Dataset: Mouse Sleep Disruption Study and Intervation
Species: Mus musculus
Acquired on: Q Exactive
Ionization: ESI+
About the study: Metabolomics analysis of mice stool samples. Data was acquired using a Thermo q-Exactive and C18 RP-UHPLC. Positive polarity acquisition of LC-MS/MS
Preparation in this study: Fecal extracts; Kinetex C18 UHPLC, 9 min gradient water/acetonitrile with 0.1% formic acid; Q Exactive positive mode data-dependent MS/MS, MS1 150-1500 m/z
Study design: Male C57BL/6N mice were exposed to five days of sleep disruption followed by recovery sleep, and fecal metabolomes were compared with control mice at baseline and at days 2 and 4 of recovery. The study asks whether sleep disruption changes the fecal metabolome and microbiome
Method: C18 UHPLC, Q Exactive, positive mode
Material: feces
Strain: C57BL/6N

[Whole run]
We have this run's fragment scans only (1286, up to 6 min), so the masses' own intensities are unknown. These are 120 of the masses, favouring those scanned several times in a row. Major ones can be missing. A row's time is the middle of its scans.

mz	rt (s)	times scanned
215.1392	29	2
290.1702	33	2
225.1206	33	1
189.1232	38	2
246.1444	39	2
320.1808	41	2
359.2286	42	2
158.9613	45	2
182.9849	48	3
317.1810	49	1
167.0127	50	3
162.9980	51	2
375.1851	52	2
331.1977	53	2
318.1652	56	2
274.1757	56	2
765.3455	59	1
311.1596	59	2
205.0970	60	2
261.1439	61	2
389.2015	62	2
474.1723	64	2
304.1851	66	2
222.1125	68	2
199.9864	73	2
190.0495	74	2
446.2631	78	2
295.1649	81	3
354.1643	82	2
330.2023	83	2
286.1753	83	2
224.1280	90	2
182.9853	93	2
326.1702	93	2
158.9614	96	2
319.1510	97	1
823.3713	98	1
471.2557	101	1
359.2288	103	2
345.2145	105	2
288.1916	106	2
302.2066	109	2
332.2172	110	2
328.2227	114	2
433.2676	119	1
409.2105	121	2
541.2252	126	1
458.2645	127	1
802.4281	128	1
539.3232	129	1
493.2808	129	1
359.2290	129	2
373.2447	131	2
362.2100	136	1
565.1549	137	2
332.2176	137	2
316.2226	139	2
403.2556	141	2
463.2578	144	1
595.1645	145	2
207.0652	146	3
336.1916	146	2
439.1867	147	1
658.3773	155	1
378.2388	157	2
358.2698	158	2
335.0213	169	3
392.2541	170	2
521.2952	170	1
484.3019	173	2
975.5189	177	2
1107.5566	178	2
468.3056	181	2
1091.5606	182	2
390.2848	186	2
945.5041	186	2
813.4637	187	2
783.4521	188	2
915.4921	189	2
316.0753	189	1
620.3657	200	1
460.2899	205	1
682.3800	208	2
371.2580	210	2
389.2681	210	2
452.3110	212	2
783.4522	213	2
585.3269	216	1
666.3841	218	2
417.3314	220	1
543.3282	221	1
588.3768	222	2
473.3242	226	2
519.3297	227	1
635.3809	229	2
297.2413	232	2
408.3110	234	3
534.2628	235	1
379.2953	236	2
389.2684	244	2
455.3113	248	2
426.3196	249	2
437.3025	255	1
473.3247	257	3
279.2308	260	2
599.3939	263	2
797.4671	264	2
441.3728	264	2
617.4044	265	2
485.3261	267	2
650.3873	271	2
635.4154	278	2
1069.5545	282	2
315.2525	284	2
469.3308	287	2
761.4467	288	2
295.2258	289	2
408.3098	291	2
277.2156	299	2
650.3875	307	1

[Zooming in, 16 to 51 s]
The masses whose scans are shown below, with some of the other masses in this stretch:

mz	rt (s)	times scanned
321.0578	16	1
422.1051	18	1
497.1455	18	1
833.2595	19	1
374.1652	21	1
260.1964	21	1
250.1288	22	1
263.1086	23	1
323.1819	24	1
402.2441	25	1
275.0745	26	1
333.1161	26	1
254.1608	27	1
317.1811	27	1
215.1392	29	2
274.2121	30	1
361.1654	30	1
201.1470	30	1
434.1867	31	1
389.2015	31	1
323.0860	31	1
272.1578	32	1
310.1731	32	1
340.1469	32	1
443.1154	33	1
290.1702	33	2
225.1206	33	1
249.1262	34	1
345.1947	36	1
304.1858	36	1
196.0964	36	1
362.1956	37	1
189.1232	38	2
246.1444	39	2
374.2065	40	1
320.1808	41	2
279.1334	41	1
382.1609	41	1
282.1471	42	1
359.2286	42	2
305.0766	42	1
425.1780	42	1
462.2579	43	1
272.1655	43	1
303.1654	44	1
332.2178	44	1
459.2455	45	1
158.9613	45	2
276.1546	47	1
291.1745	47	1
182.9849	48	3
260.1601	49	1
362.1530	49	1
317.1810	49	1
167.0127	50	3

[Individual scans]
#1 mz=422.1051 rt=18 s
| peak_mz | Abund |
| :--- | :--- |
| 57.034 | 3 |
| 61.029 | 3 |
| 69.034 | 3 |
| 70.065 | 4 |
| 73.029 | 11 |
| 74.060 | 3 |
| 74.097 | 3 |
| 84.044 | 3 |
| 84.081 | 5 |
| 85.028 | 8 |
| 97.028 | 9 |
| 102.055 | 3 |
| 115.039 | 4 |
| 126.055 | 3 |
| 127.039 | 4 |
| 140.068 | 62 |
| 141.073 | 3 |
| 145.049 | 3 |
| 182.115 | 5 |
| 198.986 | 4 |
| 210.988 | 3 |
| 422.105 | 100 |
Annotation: Small ions: 115.039 C5H7O3+, 85.028 C4H5O2+, 84.081 C5H10N+, 84.044 C4H6NO+, 73.029 C3H5O2+, 70.065 C4H8N+, 61.029 C2H5O2+. Formula candidates: C17H21NNaO10+ 0.19. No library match.

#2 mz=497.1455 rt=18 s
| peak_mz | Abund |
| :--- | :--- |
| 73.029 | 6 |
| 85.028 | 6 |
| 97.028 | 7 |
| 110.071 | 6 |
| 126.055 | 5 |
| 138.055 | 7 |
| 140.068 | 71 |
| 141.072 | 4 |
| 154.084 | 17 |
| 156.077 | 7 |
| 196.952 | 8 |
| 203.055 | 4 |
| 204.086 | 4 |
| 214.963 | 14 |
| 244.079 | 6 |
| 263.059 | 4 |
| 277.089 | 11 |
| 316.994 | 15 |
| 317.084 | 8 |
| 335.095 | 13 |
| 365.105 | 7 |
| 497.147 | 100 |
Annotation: Neutral losses: C6H10O5 to 335.095, C6H12O6 to 317.084. Small ions: 85.028 C4H5O2+, 73.029 C3H5O2+. No formula scored well. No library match.

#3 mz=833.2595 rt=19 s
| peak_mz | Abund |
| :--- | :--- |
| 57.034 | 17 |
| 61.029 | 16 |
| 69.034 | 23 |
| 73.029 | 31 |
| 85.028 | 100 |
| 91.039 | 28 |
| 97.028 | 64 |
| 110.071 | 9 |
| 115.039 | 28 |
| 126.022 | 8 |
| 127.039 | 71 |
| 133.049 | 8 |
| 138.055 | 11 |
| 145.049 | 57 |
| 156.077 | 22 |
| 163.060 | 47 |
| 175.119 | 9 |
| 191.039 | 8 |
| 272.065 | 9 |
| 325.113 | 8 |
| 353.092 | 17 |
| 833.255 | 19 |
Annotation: Small ions: 115.039 C5H7O3+, 91.039 C3H7O3+, 85.028 C4H5O2+, 73.029 C3H5O2+, 69.034 C4H5O+, 61.029 C2H5O2+, 57.034 C3H5O+. No formula scored well. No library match.

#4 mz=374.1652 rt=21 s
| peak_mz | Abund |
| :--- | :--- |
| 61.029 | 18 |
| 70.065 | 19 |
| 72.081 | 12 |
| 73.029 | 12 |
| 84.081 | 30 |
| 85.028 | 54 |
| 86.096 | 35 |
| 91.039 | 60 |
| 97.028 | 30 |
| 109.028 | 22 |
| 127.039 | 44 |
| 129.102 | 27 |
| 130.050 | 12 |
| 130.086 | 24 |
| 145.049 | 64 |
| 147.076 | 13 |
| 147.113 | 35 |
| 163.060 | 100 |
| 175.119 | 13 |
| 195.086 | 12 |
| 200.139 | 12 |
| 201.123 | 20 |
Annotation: Small ions: 147.113 C6H15N2O2+, 147.076 C5H11N2O3+, 130.050 C5H8NO3+, 91.039 C3H7O3+, 86.096 C5H12N+, 85.028 C4H5O2+, 84.081 C5H10N+, 73.029 C3H5O2+, 72.081 C4H10N+, 70.065 C4H8N+, 61.029 C2H5O2+. No formula scored well. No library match.

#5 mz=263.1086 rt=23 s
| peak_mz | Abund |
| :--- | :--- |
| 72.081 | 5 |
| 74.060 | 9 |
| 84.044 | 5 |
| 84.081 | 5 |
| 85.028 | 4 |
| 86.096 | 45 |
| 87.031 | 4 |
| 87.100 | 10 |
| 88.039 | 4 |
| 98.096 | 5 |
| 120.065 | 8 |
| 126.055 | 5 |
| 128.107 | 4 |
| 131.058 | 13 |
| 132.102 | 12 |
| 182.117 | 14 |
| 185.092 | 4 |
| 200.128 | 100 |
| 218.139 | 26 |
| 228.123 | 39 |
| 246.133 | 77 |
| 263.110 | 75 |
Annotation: No formula scored well. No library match.

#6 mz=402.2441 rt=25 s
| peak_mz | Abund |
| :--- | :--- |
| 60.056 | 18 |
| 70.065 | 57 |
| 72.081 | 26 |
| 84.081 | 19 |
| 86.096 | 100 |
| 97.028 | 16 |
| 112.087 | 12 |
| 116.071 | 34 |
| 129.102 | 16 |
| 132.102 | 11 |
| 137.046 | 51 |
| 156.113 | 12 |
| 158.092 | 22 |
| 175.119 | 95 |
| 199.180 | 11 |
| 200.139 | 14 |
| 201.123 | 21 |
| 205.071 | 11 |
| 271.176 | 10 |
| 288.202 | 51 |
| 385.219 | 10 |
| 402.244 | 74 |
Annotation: Ion C16H32N7O5+, likely [M+H]+ of C16H31N7O5; structure open. A better scan would help confirm this.
Peak assignments:
- 70.065 C4H8N+
- 72.081 C4H10N+
- 84.081 C5H10N+
- 86.096 C5H12N+
- 97.028 C5H5O2+
- 112.087 C5H10N3+
- 116.071 C5H10NO2+
- 129.102 C6H13N2O+
- 132.102 C6H14NO2+
- 137.046 C5H5N4O+
- 156.113 C7H14N3O+
- 158.092 C6H12N3O2+
- 175.119 C6H15N4O2+
- 199.180 C11H23N2O+
- 200.139 C9H18N3O2+
- 201.123 C9H17N2O3+
- 271.176 C12H23N4O3+
- 288.202 C12H26N5O3+
- 385.219 C16H29N6O5+ (loss of NH3)
- 402.244 precursor
Possible structures for C16H31N7O5 [M+H]+ (probability):
- Asn-Leu-Arg, CC(C)CC(NC(=O)C(N)CC(N)=O)C(=O)NC(CCCN=C(N)N)C(=O)O (7%)
- asparagylisoleucylarginine, CCC(C)C(NC(=O)C(N)CC(N)=O)C(=O)NC(CCCN=C(N)N)C(=O)O (5%)
- not listed (88%)

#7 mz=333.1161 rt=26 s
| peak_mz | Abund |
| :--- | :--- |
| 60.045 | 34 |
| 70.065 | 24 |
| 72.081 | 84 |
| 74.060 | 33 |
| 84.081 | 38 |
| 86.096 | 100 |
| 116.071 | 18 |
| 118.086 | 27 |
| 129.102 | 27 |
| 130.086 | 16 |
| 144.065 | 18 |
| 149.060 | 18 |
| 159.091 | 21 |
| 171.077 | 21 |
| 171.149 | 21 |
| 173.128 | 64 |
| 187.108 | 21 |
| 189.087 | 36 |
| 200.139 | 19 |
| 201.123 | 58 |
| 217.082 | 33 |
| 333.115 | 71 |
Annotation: Small ions: 144.065 C6H10NO3+, 118.086 C5H12NO2+, 116.071 C5H10NO2+, 86.096 C5H12N+, 84.081 C5H10N+, 74.060 C3H8NO+, 72.081 C4H10N+, 70.065 C4H8N+, 60.045 C2H6NO+. No formula scored well. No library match.

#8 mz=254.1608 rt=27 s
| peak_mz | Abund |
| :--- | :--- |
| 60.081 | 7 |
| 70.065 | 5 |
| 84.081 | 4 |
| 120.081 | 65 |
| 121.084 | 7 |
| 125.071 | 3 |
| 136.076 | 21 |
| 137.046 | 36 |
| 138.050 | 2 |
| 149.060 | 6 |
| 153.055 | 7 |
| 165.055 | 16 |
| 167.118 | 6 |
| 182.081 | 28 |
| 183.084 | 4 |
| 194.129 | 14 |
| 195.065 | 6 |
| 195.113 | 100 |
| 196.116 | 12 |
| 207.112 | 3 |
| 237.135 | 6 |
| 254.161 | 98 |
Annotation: [M+H]+ of C11H19N5O2; a weak lead is Verpacamide A, NC(N)=NCCCC1NC(=O)C2CCCN2C1=O or something close to it.
Peak assignments:
- 60.081 C3H10N+
- 70.065 C4H8N+
- 84.081 C5H10N+
- 120.081 C8H10N+
- 136.076 C8H10NO+
- 137.046 C5H5N4O+
- 167.118 C9H15N2O+ (loss of C2H5N3O)
- 194.129 C10H16N3O+ (loss of CH4N2O)
- 195.113 C10H15N2O2+ (loss of CH5N3)
- 237.135 C11H17N4O2+ (loss of NH3)
- 254.161 precursor

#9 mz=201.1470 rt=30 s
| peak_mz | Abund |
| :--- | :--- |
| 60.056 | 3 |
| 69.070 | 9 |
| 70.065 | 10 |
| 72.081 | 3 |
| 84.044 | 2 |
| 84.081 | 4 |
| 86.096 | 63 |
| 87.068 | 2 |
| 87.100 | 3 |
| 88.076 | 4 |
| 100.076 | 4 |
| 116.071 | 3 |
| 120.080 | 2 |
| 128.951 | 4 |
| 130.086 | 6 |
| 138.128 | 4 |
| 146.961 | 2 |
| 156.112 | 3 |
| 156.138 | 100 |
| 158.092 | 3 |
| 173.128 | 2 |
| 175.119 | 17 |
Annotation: Small ions: 69.070 C5H9+. No formula scored well. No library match.

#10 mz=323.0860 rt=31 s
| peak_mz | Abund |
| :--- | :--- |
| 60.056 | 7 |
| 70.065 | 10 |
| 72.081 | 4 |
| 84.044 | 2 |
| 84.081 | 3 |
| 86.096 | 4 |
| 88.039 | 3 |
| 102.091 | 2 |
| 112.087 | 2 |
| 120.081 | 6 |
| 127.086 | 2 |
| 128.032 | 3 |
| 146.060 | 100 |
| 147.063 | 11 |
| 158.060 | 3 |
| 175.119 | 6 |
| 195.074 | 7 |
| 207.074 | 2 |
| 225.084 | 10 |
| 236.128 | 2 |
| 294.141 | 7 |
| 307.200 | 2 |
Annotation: Ion formula probably C14H15N2O7+. This ion alone may not settle the call.
Peak assignments:
- 70.065 C4H8N+
- 72.081 C4H10N+
- 120.081 C8H10N+
- 146.060 C9H8NO+

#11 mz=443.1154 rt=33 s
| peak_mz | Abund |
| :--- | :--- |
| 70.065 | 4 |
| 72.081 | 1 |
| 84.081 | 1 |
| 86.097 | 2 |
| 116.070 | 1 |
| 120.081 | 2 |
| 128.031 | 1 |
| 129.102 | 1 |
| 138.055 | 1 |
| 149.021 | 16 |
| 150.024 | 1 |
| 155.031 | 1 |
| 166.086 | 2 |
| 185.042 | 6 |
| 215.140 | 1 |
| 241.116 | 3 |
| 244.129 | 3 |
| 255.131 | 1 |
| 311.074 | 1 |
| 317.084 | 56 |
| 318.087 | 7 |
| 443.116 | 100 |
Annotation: [M+Na]+ of C17H24O12; probably Cc1occc(=O)c1OC1OC(COC2OCC(O)(CO)C2O)C(O)C(O)C1O or a near isomer.
Peak assignments:
- 149.021 C6H6NaO3+
- 185.042 C6H10NaO5+
- 317.084 C11H18NaO9+
- 443.116 precursor
Possible structures for C17H24O12 [M+Na]+ (probability):
- Cc1occc(=O)c1OC1OC(COC2OCC(O)(CO)C2O)C(O)C(O)C1O (12%)
- Cc1occc(=O)c1OC1OC(COC2OCC(O)C(O)C2O)C(O)C(O)C1O (12%)
- not listed (76%)

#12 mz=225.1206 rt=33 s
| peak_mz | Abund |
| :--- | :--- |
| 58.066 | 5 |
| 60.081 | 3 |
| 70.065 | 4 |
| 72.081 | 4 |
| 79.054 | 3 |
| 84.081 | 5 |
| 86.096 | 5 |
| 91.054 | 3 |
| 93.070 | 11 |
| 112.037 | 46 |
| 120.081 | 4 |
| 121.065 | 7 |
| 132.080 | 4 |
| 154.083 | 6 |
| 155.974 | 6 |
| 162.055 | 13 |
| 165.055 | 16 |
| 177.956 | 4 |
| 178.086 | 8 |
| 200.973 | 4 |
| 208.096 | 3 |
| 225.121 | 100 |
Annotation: Ion formula probably C9H18N2NaO3+. The call may need more than this one scan.
Peak assignments:
- 58.066 C3H8N+
- 60.081 C3H10N+
- 70.065 C4H8N+
- 72.081 C4H10N+
- 79.054 C6H7+
- 84.081 C5H10N+
- 86.096 C5H12N+
- 91.054 C7H7+
- 93.070 C7H9+
- 112.037 C3H7NNaO2+
- 120.081 C8H10N+
- 121.065 C8H9O+
- 132.080 C9H10N+
- 154.083 C6H13NNaO2+ (loss of C3H5NO)
- 225.121 precursor
Possible structures for C9H18N2O3 [M+Na]+ (probability):
- Ala-Leu, CC(C)CC(NC(=O)C(C)N)C(=O)O (17%)
- Leu-ala, CC(C)CC(N)C(=O)NC(C)C(=O)O (8%)
- Ala-Ile, CCC(C)C(NC(=O)C(C)N)C(=O)O (7%)
- H-ile-ala-oh, CCC(C)C(N)C(=O)NC(C)C(=O)O (6%)
- not listed (62%)

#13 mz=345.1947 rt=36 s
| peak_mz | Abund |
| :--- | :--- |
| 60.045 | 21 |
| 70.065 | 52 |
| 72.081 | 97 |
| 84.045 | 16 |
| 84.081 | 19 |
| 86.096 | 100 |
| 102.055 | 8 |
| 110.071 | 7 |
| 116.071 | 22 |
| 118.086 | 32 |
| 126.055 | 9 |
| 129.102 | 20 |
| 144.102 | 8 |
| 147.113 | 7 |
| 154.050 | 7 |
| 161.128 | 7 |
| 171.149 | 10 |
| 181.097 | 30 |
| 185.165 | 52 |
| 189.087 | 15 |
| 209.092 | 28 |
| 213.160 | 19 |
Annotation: Small ions: 154.050 C7H8NO3+, 147.113 C6H15N2O2+, 118.086 C5H12NO2+, 116.071 C5H10NO2+, 102.055 C4H8NO2+, 86.096 C5H12N+, 84.081 C5H10N+, 84.045 C4H6NO+, 72.081 C4H10N+, 70.065 C4H8N+, 60.045 C2H6NO+. No formula scored well. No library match.

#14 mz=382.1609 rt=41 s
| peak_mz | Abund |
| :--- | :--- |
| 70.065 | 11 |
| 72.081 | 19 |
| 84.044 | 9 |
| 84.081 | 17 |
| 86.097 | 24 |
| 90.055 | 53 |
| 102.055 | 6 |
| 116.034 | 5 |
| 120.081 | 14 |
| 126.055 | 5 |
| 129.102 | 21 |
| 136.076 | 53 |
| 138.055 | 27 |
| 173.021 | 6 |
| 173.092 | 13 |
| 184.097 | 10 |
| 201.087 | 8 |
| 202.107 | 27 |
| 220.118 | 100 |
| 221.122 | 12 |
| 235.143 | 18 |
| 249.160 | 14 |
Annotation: Ion C17H24N3O7+, likely [M+H]+ of C17H23N3O7; structure open. A better scan would help confirm this.
Peak assignments:
- 70.065 C4H8N+
- 72.081 C4H10N+
- 84.044 C4H6NO+
- 84.081 C5H10N+
- 86.097 C5H12N+
- 90.055 C3H8NO2+
- 102.055 C4H8NO2+
- 116.034 C4H6NO3+
- 120.081 C8H10N+
- 126.055 C6H8NO2+
- 129.102 C6H13N2O+
- 136.076 C8H10NO+
- 138.055 C7H8NO2+
- 173.092 C7H13N2O3+
- 184.097 C9H14NO3+
- 201.087 C8H13N2O4+
- 202.107 C9H16NO4+
- 220.118 C9H18NO5+
- 235.143 C13H19N2O2+
- 249.160 C14H21N2O2+

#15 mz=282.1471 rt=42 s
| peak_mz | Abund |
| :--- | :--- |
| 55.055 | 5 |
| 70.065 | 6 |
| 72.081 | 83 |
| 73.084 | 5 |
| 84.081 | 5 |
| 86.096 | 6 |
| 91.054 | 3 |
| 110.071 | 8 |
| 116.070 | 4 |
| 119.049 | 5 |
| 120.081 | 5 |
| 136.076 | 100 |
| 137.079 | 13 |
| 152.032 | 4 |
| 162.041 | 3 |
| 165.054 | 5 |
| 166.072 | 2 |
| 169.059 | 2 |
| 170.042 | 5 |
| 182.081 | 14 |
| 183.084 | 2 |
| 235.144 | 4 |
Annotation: Small ions: 120.081 C8H10N+, 86.096 C5H12N+, 72.081 C4H10N+, 70.065 C4H8N+, 55.055 C4H7+. No formula scored well. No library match.

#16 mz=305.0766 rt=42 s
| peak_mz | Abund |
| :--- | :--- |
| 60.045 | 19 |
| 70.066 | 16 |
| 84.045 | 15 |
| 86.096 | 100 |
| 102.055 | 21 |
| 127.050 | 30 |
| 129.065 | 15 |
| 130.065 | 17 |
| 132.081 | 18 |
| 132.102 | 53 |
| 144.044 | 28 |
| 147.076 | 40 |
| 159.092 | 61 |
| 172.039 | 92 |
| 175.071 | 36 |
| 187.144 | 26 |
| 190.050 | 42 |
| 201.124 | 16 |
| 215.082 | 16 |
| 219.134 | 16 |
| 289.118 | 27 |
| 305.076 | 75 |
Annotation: Ion C14H13N2O6+, likely [M+H]+ of C14H12N2O6; structure open.

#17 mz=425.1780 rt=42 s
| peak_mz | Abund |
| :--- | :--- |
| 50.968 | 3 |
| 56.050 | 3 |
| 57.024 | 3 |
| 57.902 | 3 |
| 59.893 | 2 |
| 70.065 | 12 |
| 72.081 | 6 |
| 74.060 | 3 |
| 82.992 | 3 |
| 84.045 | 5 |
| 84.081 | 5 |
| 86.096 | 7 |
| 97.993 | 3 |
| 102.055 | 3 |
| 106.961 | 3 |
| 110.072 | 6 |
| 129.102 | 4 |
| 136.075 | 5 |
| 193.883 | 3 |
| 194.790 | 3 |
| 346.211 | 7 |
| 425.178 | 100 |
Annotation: Small ions: 102.055 C4H8NO2+, 86.096 C5H12N+, 84.081 C5H10N+, 84.045 C4H6NO+, 74.060 C3H8NO+, 72.081 C4H10N+, 70.065 C4H8N+, 56.050 C3H6N+. No formula scored well. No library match.

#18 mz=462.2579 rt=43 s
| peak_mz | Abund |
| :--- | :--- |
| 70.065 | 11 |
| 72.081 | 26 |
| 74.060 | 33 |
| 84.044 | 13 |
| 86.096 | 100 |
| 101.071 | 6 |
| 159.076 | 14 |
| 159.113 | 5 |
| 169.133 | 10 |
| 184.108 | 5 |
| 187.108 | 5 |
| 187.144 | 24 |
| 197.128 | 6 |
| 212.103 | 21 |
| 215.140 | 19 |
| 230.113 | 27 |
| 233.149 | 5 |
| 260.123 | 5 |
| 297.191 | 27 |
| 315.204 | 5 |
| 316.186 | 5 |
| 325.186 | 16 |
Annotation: Ion formula probably C19H36N5O8+.
Peak assignments:
- 70.065 C4H8N+
- 72.081 C4H10N+
- 74.060 C3H8NO+
- 84.044 C4H6NO+
- 86.096 C5H12N+
- 101.071 C4H9N2O+
- 159.076 C6H11N2O3+
- 159.113 C7H15N2O2+
- 169.133 C9H17N2O+
- 184.108 C8H14N3O2+
- 187.108 C8H15N2O3+
- 187.144 C9H19N2O2+
- 197.128 C10H17N2O2+
- 212.103 C9H14N3O3+
- 215.140 C10H19N2O3+
- 230.113 C9H16N3O4+
- 233.149 C10H21N2O4+
- 260.123 C10H18N3O5+
- 315.204 C14H27N4O4+
- 316.186 C14H26N3O5+

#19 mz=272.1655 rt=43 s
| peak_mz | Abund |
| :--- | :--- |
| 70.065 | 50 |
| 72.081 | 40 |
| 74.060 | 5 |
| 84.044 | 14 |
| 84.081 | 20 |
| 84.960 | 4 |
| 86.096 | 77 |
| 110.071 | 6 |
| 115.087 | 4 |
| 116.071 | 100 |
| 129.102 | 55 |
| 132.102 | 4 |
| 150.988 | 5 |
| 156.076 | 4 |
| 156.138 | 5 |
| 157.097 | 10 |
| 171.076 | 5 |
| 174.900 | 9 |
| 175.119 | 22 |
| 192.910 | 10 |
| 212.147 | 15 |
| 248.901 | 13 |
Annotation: Ion formula probably C17H22NO2+. The call may need more than this one scan.
Peak assignments:
- 70.065 C4H8N+
- 72.081 C4H10N+
- 74.060 C3H8NO+
- 84.044 C4H6NO+
- 84.081 C5H10N+
- 86.096 C5H12N+
- 116.071 C5H10NO2+
- 132.102 C6H14NO2+
- 156.138 C9H18NO+
Possible structures for C17H21NO2 [M+H]+ (probability):
- CN(C)CCOC(c1ccccc1)c1ccccc1O (in silico) (11%)
- not listed (89%)

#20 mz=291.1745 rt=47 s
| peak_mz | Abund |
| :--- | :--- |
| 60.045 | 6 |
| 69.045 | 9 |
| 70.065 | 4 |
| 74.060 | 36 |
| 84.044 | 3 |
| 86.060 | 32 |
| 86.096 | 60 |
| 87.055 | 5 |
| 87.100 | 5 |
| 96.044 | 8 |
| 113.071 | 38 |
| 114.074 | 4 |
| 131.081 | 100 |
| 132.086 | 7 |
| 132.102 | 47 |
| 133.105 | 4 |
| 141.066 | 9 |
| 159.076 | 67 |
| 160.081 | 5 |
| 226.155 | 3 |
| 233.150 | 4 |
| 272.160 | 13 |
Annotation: Ion C12H24N3O5+, likely [M+H]+ of C12H23N3O5; structure open. What was isolated is the M+1 isotope of that ion.

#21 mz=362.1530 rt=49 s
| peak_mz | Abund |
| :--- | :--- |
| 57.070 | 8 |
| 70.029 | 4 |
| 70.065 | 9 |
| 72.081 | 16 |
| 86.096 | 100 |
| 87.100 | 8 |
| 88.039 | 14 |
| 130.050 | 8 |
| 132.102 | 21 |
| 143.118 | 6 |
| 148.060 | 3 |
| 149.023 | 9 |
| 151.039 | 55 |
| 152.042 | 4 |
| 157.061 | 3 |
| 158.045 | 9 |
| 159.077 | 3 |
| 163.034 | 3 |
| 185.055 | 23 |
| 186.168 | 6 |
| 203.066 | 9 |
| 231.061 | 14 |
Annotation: Ion C14H24N3O8+, likely [M+H]+ of C14H23N3O8; structure open.
Peak assignments:
- 57.070 C4H9+
- 70.065 C4H8N+
- 72.081 C4H10N+
- 86.096 C5H12N+
- 88.039 C3H6NO2+
- 130.050 C5H8NO3+
- 132.102 C6H14NO2+
- 143.118 C7H15N2O+
- 149.023 C8H5O3+
- 151.039 C8H7O3+
- 158.045 C6H8NO4+
- 185.055 C7H9N2O4+
- 203.066 C7H11N2O5+
- 231.061 C8H11N2O6+
Possible structures for C14H23N3O8 [M+H]+ (probability):
- Asp-Asp-Ile, CCC(C)C(NC(=O)C(CC(=O)O)NC(=O)C(N)CC(=O)O)C(=O)O (31%)
- Asp-Asp-Leu, CC(C)CC(NC(=O)C(CC(=O)O)NC(=O)C(N)CC(=O)O)C(=O)O (12%)
- not listed (57%)

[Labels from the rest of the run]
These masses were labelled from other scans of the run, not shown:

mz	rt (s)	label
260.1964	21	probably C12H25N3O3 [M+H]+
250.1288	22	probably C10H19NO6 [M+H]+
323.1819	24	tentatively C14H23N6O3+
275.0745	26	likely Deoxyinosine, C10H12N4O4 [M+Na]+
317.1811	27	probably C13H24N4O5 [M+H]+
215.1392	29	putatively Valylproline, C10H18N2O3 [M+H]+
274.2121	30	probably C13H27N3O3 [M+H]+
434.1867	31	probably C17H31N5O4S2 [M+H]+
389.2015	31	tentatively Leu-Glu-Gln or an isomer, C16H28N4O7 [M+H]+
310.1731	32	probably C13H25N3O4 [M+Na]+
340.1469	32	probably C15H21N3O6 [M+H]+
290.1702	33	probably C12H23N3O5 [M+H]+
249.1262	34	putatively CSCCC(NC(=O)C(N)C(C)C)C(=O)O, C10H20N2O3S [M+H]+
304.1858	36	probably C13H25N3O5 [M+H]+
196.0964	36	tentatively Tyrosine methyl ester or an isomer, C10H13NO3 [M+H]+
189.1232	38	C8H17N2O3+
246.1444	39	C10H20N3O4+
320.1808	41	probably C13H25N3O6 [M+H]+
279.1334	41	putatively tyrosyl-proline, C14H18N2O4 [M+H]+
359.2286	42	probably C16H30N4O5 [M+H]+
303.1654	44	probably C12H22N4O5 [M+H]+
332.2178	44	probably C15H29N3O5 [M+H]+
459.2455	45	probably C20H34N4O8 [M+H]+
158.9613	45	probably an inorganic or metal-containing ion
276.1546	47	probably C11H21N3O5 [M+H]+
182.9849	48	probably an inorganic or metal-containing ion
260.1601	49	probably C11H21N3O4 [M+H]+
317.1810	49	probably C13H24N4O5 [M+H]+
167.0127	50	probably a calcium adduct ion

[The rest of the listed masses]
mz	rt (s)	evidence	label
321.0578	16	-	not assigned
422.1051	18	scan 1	not assigned
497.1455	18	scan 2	not assigned
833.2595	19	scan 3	not assigned
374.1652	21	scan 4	not assigned
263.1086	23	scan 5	not assigned
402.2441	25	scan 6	probably C16H31N7O5 [M+H]+
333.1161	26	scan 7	not assigned
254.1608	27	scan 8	tentatively Verpacamide A or an isomer, C11H19N5O2 [M+H]+
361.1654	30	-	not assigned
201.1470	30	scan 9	not assigned
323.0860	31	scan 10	tentatively C14H15N2O7+
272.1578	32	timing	probably [M+H-H2O]+ of the molecule that gives 290.1702 (C12H23N3O5)
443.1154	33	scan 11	likely Cc1occc(=O)c1OC1OC(COC2OCC(O)(CO)C2O)C(O)C(O)C1O or an isomer, C17H24O12 [M+Na]+
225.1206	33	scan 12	tentatively C9H18N2NaO3+
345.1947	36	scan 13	not assigned
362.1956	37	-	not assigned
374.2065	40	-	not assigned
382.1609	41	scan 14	probably C17H23N3O7 [M+H]+
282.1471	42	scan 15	not assigned
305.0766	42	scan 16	probably C14H12N2O6 [M+H]+
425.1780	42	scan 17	not assigned
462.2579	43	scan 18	tentatively C19H36N5O8+
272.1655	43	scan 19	tentatively C17H22NO2+
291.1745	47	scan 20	perhaps an isotope peak of C12H24N3O5+
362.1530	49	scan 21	probably C14H23N3O8 [M+H]+

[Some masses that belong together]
- At 33 s, 2 masses probably come from one molecule, C12H23N3O5: 290.1702 [M+H]+ and 272.1578 [M+H-H2O]+.